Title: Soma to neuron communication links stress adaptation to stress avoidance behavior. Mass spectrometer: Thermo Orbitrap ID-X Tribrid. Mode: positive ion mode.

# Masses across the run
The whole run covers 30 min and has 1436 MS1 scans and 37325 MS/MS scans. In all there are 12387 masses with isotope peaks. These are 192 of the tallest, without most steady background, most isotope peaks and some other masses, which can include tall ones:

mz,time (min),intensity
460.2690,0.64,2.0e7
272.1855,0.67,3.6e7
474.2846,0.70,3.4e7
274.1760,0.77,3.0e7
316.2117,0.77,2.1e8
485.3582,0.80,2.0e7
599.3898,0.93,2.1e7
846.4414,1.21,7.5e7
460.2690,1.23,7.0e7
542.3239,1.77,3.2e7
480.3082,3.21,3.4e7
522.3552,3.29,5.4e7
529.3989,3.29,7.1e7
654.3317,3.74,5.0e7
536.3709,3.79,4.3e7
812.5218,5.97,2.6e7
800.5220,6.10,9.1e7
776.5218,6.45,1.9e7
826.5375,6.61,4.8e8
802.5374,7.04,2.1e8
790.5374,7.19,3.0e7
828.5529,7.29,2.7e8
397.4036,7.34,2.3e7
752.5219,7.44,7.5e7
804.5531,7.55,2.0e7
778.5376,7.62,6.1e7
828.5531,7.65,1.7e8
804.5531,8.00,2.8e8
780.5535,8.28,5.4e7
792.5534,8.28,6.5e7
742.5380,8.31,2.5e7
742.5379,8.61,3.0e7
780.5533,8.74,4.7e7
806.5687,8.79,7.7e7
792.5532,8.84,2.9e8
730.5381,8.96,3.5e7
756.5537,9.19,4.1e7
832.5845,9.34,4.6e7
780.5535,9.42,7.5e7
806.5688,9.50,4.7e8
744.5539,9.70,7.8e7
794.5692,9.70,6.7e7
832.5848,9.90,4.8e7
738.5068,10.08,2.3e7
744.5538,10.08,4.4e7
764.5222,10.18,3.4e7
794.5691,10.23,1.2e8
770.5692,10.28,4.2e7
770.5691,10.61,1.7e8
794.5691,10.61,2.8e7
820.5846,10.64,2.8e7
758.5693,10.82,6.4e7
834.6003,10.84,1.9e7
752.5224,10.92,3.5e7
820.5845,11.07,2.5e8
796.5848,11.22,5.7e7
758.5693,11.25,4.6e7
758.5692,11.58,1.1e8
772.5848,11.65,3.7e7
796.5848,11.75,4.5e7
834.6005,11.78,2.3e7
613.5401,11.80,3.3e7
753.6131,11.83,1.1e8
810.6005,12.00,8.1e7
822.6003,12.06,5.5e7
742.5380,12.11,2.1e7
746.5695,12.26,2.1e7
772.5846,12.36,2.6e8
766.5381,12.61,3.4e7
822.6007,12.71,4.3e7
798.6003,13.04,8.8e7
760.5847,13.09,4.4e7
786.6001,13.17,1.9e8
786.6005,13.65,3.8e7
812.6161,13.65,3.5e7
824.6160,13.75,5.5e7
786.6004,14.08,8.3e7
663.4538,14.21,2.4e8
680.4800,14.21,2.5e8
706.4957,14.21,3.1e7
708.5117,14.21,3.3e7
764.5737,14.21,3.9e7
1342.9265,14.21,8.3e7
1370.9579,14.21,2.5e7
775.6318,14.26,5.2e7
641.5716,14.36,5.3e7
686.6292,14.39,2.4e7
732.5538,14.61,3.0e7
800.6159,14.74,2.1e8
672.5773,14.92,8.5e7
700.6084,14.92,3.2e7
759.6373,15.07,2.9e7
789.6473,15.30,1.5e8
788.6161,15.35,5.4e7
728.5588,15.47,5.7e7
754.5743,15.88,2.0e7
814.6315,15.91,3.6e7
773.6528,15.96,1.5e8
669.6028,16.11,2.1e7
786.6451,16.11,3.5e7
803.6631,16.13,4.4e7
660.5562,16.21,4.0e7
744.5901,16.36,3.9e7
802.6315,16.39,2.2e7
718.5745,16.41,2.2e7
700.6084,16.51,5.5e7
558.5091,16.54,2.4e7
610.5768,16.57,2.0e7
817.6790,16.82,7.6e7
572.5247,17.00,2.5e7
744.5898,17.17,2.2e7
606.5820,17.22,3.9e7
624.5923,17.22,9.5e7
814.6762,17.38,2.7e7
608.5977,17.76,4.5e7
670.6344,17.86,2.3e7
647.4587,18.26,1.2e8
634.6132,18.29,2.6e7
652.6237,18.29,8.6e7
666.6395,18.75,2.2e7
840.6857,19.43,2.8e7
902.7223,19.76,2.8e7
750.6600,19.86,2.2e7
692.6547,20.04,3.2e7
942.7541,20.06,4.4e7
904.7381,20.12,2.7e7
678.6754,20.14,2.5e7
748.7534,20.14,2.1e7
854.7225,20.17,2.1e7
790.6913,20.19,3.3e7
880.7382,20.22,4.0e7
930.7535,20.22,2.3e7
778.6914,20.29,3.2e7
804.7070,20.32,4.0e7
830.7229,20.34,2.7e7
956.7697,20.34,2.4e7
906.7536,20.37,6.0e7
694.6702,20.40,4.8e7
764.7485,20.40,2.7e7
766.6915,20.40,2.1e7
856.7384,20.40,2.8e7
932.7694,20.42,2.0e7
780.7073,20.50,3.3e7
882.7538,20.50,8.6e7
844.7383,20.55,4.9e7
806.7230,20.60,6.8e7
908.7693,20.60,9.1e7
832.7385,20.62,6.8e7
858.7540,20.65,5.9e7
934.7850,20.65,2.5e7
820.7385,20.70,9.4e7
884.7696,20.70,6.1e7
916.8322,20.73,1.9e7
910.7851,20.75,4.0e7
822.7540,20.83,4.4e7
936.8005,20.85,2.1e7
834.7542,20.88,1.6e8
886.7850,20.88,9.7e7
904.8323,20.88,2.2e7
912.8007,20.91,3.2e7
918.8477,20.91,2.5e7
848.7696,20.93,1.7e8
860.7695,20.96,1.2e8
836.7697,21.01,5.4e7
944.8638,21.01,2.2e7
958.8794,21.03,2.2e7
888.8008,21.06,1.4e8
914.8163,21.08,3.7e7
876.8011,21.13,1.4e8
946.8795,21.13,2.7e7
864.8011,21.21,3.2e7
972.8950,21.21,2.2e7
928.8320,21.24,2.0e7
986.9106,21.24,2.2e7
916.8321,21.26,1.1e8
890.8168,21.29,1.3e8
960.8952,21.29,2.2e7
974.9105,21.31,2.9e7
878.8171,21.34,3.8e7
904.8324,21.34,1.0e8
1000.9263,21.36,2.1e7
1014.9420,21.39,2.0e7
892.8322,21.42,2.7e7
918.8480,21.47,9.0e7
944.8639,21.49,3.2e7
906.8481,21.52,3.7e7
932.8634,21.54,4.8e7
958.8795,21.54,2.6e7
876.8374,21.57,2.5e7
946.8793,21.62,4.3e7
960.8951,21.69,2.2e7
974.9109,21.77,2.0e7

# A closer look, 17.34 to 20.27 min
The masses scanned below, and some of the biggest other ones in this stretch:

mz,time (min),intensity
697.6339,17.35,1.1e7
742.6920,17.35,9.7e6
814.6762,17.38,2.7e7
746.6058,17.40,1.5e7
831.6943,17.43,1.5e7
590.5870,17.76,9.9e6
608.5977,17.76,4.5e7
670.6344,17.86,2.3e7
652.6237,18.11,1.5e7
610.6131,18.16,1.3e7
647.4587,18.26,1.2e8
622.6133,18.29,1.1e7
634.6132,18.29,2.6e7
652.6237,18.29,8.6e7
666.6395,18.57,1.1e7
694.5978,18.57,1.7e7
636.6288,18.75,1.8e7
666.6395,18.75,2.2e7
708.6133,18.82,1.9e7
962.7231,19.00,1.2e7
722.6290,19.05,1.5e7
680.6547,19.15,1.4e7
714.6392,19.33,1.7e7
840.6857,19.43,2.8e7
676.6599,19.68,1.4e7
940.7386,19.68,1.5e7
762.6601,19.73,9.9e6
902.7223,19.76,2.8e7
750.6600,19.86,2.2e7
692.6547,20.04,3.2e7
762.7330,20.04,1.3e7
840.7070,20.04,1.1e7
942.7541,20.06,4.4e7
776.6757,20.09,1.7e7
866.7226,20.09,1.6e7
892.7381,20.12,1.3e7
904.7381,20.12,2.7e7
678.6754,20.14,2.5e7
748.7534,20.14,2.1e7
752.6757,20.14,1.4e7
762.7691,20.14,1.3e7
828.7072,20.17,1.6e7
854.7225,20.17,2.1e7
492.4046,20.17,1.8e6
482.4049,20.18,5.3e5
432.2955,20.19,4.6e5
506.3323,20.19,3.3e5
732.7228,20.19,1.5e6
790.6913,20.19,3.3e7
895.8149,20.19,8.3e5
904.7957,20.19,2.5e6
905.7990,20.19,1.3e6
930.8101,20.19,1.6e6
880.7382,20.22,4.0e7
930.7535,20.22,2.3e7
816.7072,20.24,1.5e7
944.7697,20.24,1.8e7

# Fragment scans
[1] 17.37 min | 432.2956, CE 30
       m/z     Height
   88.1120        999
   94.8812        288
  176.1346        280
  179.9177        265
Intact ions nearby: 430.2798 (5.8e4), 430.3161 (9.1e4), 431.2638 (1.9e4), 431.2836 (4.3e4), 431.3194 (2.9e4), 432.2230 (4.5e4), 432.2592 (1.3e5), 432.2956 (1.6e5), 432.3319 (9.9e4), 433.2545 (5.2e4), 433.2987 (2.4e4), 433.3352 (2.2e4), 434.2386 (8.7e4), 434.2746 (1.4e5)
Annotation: Tentative composition C22H42NO7+. A better scan would help confirm this. The spectrum may be mixed.
Fragment ions:
88.1120 C5H14N+

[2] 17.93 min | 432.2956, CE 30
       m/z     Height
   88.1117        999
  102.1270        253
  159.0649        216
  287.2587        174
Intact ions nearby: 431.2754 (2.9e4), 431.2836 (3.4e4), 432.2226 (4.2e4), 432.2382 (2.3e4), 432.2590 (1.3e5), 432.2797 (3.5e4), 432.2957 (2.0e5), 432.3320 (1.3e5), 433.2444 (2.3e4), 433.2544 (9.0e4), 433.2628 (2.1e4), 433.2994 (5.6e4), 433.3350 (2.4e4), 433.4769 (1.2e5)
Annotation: Tentative composition C22H42NO7+. The spectrum may be mixed.
Fragment ions:
88.1117 C5H14N+
102.1270 C6H16N+
159.0649 C7H11O4+
Ranked candidates for C22H38O7 [M+NH4]+:
Ascorbyl palmitate, CCCCCCCCCCCCCCCC(=O)OCC(O)C1OC(=O)C(O)=C1O 0.14
something else 0.86

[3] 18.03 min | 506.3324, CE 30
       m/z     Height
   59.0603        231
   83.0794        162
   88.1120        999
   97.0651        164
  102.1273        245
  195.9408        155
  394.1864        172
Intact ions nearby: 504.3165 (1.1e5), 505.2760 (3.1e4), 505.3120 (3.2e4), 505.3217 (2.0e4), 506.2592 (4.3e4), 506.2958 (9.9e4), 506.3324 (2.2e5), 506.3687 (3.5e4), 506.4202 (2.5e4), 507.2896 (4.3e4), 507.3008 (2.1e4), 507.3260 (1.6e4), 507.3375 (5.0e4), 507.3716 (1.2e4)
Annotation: By mass alone: 102.1273 C6H16N+, 97.0651 C6H9O+, 88.1120 C5H14N+, 59.0603 C2H7N2+.

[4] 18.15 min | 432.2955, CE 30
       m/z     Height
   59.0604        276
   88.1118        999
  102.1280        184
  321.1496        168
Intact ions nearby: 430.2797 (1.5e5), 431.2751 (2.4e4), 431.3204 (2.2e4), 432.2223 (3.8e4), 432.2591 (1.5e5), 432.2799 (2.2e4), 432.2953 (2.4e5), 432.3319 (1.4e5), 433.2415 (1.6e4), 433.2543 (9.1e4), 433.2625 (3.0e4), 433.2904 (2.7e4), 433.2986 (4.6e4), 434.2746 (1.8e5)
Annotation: Tentative composition C22H42NO7+. The spectrum may be mixed.
Fragment ions:
88.1118 C5H14N+
102.1280 C6H16N+
Ranked candidates for C22H38O7 [M+NH4]+:
Ascorbyl palmitate, CCCCCCCCCCCCCCCC(=O)OCC(O)C1OC(=O)C(O)=C1O 0.14
something else 0.86

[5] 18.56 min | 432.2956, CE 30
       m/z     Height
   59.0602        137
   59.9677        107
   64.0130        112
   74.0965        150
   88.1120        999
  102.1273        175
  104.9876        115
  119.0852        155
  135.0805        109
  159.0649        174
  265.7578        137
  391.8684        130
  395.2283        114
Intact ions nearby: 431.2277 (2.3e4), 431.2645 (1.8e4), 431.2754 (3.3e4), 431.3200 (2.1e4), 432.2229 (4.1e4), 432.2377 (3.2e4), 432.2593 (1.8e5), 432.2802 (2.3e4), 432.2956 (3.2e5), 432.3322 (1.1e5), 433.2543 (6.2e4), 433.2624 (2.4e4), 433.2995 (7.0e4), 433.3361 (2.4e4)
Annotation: Tentative composition C22H42NO7+. The spectrum may be mixed.
Fragment ions:
74.0965 C4H12N+
88.1120 C5H14N+
102.1273 C6H16N+
119.0852 C9H11+
135.0805 C9H11O+
159.0649 C7H11O4+
Ranked candidates for C22H38O7 [M+NH4]+:
Ascorbyl palmitate, CCCCCCCCCCCCCCCC(=O)OCC(O)C1OC(=O)C(O)=C1O 0.14
something else 0.86

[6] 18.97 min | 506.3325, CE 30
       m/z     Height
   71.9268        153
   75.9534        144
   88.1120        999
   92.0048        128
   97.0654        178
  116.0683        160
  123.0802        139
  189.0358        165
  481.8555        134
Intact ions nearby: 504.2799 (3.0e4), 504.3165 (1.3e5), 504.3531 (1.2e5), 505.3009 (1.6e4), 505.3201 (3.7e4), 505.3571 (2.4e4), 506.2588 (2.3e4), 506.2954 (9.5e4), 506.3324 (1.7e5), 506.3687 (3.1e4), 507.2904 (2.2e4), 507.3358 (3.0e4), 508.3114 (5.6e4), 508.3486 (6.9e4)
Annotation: By mass alone: 123.0802 C8H11O+, 88.1120 C5H14N+. Tentative formulas, best first: C25H48NO9+, score 0.12.

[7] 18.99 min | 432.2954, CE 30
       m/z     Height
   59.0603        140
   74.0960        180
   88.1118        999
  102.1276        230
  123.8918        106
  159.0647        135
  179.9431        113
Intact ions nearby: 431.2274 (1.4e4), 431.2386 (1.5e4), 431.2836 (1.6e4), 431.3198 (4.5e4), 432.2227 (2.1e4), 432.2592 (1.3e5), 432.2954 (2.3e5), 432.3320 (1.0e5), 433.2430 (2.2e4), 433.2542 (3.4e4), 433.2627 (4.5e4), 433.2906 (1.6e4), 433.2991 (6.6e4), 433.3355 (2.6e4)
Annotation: Tentative composition C22H42NO7+. The spectrum may be mixed.
Fragment ions:
74.0960 C4H12N+
88.1118 C5H14N+
102.1276 C6H16N+
159.0647 C7H11O4+
Ranked candidates for C22H38O7 [M+NH4]+:
Ascorbyl palmitate, CCCCCCCCCCCCCCCC(=O)OCC(O)C1OC(=O)C(O)=C1O 0.14
something else 0.86

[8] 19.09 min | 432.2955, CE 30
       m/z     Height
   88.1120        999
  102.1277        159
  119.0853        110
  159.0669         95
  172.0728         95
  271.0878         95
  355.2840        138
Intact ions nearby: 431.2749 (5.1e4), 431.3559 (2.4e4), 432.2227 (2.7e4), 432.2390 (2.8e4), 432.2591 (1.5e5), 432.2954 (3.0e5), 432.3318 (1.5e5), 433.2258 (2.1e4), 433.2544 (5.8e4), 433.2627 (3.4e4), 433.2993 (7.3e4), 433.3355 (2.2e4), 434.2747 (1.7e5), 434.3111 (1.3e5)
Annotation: Tentative composition C22H42NO7+. The spectrum may be mixed.
Fragment ions:
88.1120 C5H14N+
102.1277 C6H16N+
119.0853 C9H11+
355.2840 C21H39O4+ (CH3NO3 lost)
Ranked candidates for C22H38O7 [M+NH4]+:
Ascorbyl palmitate, CCCCCCCCCCCCCCCC(=O)OCC(O)C1OC(=O)C(O)=C1O 0.14
something else 0.86

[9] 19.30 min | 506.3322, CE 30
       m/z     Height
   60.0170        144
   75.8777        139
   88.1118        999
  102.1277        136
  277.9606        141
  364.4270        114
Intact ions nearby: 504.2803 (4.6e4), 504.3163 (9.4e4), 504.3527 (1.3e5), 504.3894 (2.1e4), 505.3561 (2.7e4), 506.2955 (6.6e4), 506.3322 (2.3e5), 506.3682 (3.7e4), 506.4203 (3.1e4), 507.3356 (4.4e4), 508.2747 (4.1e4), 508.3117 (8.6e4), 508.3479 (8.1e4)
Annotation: By mass alone: 102.1277 C6H16N+, 88.1118 C5H14N+. Tentative formulas, best first: C25H48NO9+, score 0.42.

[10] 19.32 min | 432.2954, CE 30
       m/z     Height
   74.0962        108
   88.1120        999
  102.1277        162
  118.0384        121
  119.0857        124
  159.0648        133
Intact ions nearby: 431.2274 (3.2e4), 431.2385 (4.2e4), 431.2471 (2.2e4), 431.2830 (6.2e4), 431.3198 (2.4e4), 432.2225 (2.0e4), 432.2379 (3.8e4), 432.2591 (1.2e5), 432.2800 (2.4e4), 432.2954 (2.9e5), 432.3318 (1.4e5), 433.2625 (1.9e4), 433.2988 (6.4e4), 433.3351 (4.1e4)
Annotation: Tentative composition C22H42NO7+. The spectrum may be mixed.
Fragment ions:
74.0962 C4H12N+
88.1120 C5H14N+
102.1277 C6H16N+
119.0857 C9H11+
159.0648 C7H11O4+
Ranked candidates for C22H38O7 [M+NH4]+:
Ascorbyl palmitate, CCCCCCCCCCCCCCCC(=O)OCC(O)C1OC(=O)C(O)=C1O 0.14
something else 0.86

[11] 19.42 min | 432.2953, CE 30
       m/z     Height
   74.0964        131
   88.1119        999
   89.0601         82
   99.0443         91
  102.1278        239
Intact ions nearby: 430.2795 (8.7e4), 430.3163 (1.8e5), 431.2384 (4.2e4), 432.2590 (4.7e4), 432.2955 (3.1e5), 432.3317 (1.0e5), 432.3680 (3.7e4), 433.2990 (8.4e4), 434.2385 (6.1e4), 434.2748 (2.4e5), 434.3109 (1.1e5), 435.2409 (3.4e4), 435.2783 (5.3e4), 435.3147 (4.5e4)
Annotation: Tentative composition C22H42NO7+. A better scan would help confirm this.
Fragment ions:
74.0964 C4H12N+
88.1119 C5H14N+
89.0601 C4H9O2+
99.0443 C5H7O2+
102.1278 C6H16N+

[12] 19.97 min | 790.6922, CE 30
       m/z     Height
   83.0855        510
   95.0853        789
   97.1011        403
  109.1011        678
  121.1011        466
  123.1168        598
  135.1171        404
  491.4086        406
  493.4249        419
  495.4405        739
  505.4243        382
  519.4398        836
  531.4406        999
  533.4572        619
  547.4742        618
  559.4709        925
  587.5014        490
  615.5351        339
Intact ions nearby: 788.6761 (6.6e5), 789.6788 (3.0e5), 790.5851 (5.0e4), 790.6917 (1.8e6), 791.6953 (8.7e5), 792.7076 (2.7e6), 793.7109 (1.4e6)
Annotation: Ion formula C49H92NO6+; adduct and structure open.
Fragment ions:
83.0855 C6H11+
95.0853 C7H11+
97.1011 C7H13+
109.1011 C8H13+
121.1011 C9H13+
123.1168 C9H15+
135.1171 C10H15+
491.4086 C31H55O4+
493.4249 C31H57O4+
495.4405 C31H59O4+
505.4243 C32H57O4+
519.4398 C33H59O4+
531.4406 C34H59O4+
559.4709 C36H63O4+
587.5014 C38H67O4+
615.5351 C40H71O4+

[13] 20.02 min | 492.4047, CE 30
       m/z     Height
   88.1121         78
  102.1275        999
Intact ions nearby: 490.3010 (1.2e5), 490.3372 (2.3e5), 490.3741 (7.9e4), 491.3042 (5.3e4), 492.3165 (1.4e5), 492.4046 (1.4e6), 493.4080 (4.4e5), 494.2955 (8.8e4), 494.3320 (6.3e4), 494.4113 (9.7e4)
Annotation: Tentative composition C30H54NO4+.
Fragment ions:
88.1121 C5H14N+
102.1275 C6H16N+

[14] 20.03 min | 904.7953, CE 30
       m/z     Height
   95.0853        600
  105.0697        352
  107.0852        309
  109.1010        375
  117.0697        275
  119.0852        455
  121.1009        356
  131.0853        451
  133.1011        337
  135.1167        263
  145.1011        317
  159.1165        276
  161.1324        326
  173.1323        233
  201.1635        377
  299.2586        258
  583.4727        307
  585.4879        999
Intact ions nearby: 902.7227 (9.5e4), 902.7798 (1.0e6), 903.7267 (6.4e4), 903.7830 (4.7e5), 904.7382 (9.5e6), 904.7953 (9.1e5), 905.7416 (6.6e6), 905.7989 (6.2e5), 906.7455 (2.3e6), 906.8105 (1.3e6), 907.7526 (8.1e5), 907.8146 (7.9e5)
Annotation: Ion formula C56H106NO7+; adduct and structure open. A better scan would help confirm this. The spectrum may be mixed.
Fragment ions:
95.0853 C7H11+
105.0697 C8H9+
107.0852 C8H11+
109.1010 C8H13+
117.0697 C9H9+
119.0852 C9H11+
121.1009 C9H13+
131.0853 C10H11+
133.1011 C10H13+
135.1167 C10H15+
145.1011 C11H13+
159.1165 C12H15+
161.1324 C12H17+
173.1323 C13H17+
201.1635 C15H21+

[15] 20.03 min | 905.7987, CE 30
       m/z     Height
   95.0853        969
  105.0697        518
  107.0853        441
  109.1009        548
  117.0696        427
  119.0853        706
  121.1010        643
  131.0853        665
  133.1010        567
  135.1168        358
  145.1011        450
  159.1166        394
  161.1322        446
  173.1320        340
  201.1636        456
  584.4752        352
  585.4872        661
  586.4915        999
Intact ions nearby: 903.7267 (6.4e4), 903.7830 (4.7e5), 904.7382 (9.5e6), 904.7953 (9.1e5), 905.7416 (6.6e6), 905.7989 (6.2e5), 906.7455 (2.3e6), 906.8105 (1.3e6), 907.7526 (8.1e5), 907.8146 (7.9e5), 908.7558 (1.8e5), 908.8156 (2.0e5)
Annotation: By mass alone: 173.1320 C13H17+, 161.1322 C12H17+, 159.1166 C12H15+, 145.1011 C11H13+, 135.1168 C10H15+, 133.1010 C10H13+, 131.0853 C10H11+, 121.1010 C9H13+, 119.0853 C9H11+, 117.0696 C9H9+, 109.1009 C8H13+, 107.0853 C8H11+, 105.0697 C8H9+, 95.0853 C7H11+. The spectrum may be mixed.

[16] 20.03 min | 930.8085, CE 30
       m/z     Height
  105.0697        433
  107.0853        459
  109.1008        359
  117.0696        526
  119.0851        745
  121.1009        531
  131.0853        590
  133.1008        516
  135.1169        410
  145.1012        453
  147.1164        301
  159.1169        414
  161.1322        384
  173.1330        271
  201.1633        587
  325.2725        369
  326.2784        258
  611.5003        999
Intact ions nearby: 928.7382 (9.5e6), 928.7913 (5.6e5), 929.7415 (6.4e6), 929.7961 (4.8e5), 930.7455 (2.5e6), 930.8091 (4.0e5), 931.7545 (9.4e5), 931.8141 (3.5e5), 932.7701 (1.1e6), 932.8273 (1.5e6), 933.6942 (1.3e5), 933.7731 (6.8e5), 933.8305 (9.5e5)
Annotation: By mass alone: 161.1322 C12H17+, 159.1169 C12H15+, 147.1164 C11H15+, 145.1012 C11H13+, 135.1169 C10H15+, 133.1008 C10H13+, 131.0853 C10H11+, 121.1009 C9H13+, 119.0851 C9H11+, 117.0696 C9H9+, 109.1008 C8H13+, 107.0853 C8H11+, 105.0697 C8H9+. The spectrum may be mixed.

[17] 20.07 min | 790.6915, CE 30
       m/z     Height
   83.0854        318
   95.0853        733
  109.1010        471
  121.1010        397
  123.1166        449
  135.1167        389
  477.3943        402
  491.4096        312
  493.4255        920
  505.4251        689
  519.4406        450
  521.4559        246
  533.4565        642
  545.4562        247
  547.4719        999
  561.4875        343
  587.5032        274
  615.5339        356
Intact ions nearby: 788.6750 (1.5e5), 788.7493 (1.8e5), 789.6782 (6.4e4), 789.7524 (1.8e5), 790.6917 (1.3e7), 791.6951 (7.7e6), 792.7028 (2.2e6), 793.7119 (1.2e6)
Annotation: triacylglycerol; TG 46:3; C49H88O6; [M+NH4]+.
Fragment ions:
83.0854 C6H11+
95.0853 C7H11+
109.1010 C8H13+
121.1010 C9H13+
123.1166 C9H15+
135.1167 C10H15+
477.3943 C30H53O4+
491.4096 C31H55O4+
493.4255 C31H57O4+
505.4251 C32H57O4+
519.4406 C33H59O4+
521.4559 C33H61O4+
533.4565 C34H61O4+
545.4562 C35H61O4+
547.4719 C35H63O4+
561.4875 C36H65O4+
587.5032 C38H67O4+
615.5339 C40H71O4+

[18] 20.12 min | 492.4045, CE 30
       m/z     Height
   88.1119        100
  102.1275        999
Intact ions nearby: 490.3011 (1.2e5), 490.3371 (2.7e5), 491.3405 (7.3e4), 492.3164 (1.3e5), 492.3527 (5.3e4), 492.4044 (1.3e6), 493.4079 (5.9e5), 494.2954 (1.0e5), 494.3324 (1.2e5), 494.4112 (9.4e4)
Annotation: Tentative composition C30H54NO4+.
Fragment ions:
88.1119 C5H14N+
102.1275 C6H16N+

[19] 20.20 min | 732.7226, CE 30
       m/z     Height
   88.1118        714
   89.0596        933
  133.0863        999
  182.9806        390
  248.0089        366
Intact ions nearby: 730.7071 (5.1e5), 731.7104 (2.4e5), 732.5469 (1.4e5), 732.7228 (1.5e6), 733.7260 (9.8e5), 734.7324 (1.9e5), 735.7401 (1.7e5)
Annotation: Tentative composition C48H94NO3+. This ion alone may not settle the call.
Fragment ions:
88.1118 C5H14N+

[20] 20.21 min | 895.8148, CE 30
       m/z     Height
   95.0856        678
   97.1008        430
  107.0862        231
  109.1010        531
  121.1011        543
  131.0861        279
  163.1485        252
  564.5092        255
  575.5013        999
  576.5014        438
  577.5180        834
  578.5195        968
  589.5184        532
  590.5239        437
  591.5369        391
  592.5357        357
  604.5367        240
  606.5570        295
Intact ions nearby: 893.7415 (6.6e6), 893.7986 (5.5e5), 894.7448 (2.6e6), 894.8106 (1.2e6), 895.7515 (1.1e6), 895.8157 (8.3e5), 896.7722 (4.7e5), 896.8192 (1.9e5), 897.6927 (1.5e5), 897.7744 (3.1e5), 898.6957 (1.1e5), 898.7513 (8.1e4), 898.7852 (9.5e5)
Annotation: By mass alone: 121.1011 C9H13+, 109.1010 C8H13+, 97.1008 C7H13+, 95.0856 C7H11+. The spectrum may be mixed.

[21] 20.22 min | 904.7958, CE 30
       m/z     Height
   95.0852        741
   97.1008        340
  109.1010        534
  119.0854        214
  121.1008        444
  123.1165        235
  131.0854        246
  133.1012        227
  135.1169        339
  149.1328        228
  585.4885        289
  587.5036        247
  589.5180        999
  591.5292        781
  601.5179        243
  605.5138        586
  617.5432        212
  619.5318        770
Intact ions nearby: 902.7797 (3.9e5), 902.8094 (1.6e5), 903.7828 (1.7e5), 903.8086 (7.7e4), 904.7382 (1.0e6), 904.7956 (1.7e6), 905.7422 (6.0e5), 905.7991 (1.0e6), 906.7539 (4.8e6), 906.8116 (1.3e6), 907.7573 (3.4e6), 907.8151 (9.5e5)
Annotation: Ion formula C56H106NO7+; adduct and structure open.
Fragment ions:
95.0852 C7H11+
97.1008 C7H13+
109.1010 C8H13+
119.0854 C9H11+
121.1008 C9H13+
123.1165 C9H15+
131.0854 C10H11+
133.1012 C10H13+
135.1169 C10H15+
149.1328 C11H17+
587.5036 C38H67O4+
589.5180 C38H69O4+
601.5179 C39H69O4+
605.5138 C38H69O5+

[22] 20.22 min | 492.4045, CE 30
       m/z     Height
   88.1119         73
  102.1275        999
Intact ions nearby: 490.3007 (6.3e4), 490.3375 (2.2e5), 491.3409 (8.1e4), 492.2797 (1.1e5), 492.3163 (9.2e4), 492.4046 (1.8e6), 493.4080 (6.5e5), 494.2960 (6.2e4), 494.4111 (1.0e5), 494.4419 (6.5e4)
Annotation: Tentative composition C30H54NO4+.
Fragment ions:
88.1119 C5H14N+
102.1275 C6H16N+

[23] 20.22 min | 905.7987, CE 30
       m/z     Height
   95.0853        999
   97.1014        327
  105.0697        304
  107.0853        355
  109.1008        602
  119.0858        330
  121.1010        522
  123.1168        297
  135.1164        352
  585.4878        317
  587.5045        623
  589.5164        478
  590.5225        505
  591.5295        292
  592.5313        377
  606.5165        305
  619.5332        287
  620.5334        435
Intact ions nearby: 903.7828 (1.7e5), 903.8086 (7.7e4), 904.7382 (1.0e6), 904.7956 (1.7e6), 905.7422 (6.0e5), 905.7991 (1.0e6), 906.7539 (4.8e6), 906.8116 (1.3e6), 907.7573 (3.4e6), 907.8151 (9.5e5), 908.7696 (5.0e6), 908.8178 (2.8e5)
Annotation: Tentative composition C56H106NO7+.

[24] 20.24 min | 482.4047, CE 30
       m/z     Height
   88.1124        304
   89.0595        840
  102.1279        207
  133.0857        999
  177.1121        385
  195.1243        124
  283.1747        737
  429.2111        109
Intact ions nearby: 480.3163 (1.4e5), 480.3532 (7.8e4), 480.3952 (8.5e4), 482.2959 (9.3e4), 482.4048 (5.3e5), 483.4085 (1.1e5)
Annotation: Ion formula C25H56NO7+; adduct and structure open.
Fragment ions:
195.1243 C11H17NO2+•
283.1747 C12H27O7+

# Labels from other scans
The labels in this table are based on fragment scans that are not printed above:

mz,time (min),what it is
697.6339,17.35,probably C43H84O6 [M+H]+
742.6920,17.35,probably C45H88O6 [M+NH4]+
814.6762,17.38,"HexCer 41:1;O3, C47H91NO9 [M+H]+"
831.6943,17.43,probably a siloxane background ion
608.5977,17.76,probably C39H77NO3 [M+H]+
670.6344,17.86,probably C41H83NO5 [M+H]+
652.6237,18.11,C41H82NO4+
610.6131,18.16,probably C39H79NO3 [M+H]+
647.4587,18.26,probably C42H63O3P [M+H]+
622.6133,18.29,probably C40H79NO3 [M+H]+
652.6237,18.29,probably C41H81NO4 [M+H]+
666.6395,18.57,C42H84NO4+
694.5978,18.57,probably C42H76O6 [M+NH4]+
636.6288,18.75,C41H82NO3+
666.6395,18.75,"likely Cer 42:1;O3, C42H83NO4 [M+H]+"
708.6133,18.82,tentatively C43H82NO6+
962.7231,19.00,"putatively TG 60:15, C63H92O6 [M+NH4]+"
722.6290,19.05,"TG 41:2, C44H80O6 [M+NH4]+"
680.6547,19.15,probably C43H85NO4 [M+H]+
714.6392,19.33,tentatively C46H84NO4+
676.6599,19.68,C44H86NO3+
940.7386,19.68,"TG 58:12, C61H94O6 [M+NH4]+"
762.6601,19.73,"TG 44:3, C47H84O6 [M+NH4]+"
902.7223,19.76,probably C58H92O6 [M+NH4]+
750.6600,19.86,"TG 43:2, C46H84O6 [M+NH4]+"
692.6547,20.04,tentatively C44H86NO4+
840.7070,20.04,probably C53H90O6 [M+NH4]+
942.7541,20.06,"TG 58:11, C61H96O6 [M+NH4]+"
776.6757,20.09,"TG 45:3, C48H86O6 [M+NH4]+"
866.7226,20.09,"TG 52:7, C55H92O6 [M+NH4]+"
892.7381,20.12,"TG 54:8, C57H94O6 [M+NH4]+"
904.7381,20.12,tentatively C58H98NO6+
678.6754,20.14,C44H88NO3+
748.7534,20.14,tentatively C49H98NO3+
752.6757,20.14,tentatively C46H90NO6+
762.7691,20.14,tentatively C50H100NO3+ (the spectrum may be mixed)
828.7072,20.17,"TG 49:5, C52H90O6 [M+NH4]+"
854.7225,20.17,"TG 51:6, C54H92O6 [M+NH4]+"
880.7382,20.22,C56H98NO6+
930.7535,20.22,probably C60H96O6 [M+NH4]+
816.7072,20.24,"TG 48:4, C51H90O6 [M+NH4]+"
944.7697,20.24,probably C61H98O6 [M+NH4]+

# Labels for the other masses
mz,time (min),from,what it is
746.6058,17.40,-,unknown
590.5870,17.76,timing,probably [M+H-H2O]+ of the molecule that gives 608.5977 (C39H77NO3)
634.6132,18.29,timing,probably [M+H-H2O]+ of the molecule that gives 652.6237 (C41H81NO4)
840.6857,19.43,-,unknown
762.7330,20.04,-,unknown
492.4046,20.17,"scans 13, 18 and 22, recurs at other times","tentatively C30H54NO4+ (perhaps background, or a peak's tail)"
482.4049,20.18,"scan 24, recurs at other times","C25H56NO7+ (perhaps background, or a peak's tail)"
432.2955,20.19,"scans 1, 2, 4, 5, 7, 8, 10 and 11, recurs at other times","tentatively C22H42NO7+ (the spectrum may be mixed) (perhaps background, or a peak's tail)"
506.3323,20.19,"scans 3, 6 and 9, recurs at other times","unknown (perhaps background, or a peak's tail)"
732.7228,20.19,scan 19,tentatively C48H94NO3+
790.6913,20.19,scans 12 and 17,"TG 46:3, C49H88O6 [M+NH4]+"
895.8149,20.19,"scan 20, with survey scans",probably an isotope peak of 894.8104
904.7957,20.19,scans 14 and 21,probably C56H106NO7+ (the spectrum may be mixed)
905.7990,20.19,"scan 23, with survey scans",probably an isotope peak of 904.7957
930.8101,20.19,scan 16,unknown

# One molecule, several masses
- At 17.76 min, 2 masses probably come from one molecule, C39H77NO3: 608.5977 [M+H]+ and 590.5870 [M+H-H2O]+.
- At 18.29 min, 2 masses probably come from one molecule, C41H81NO4: 652.6237 [M+H]+ and 634.6132 [M+H-H2O]+.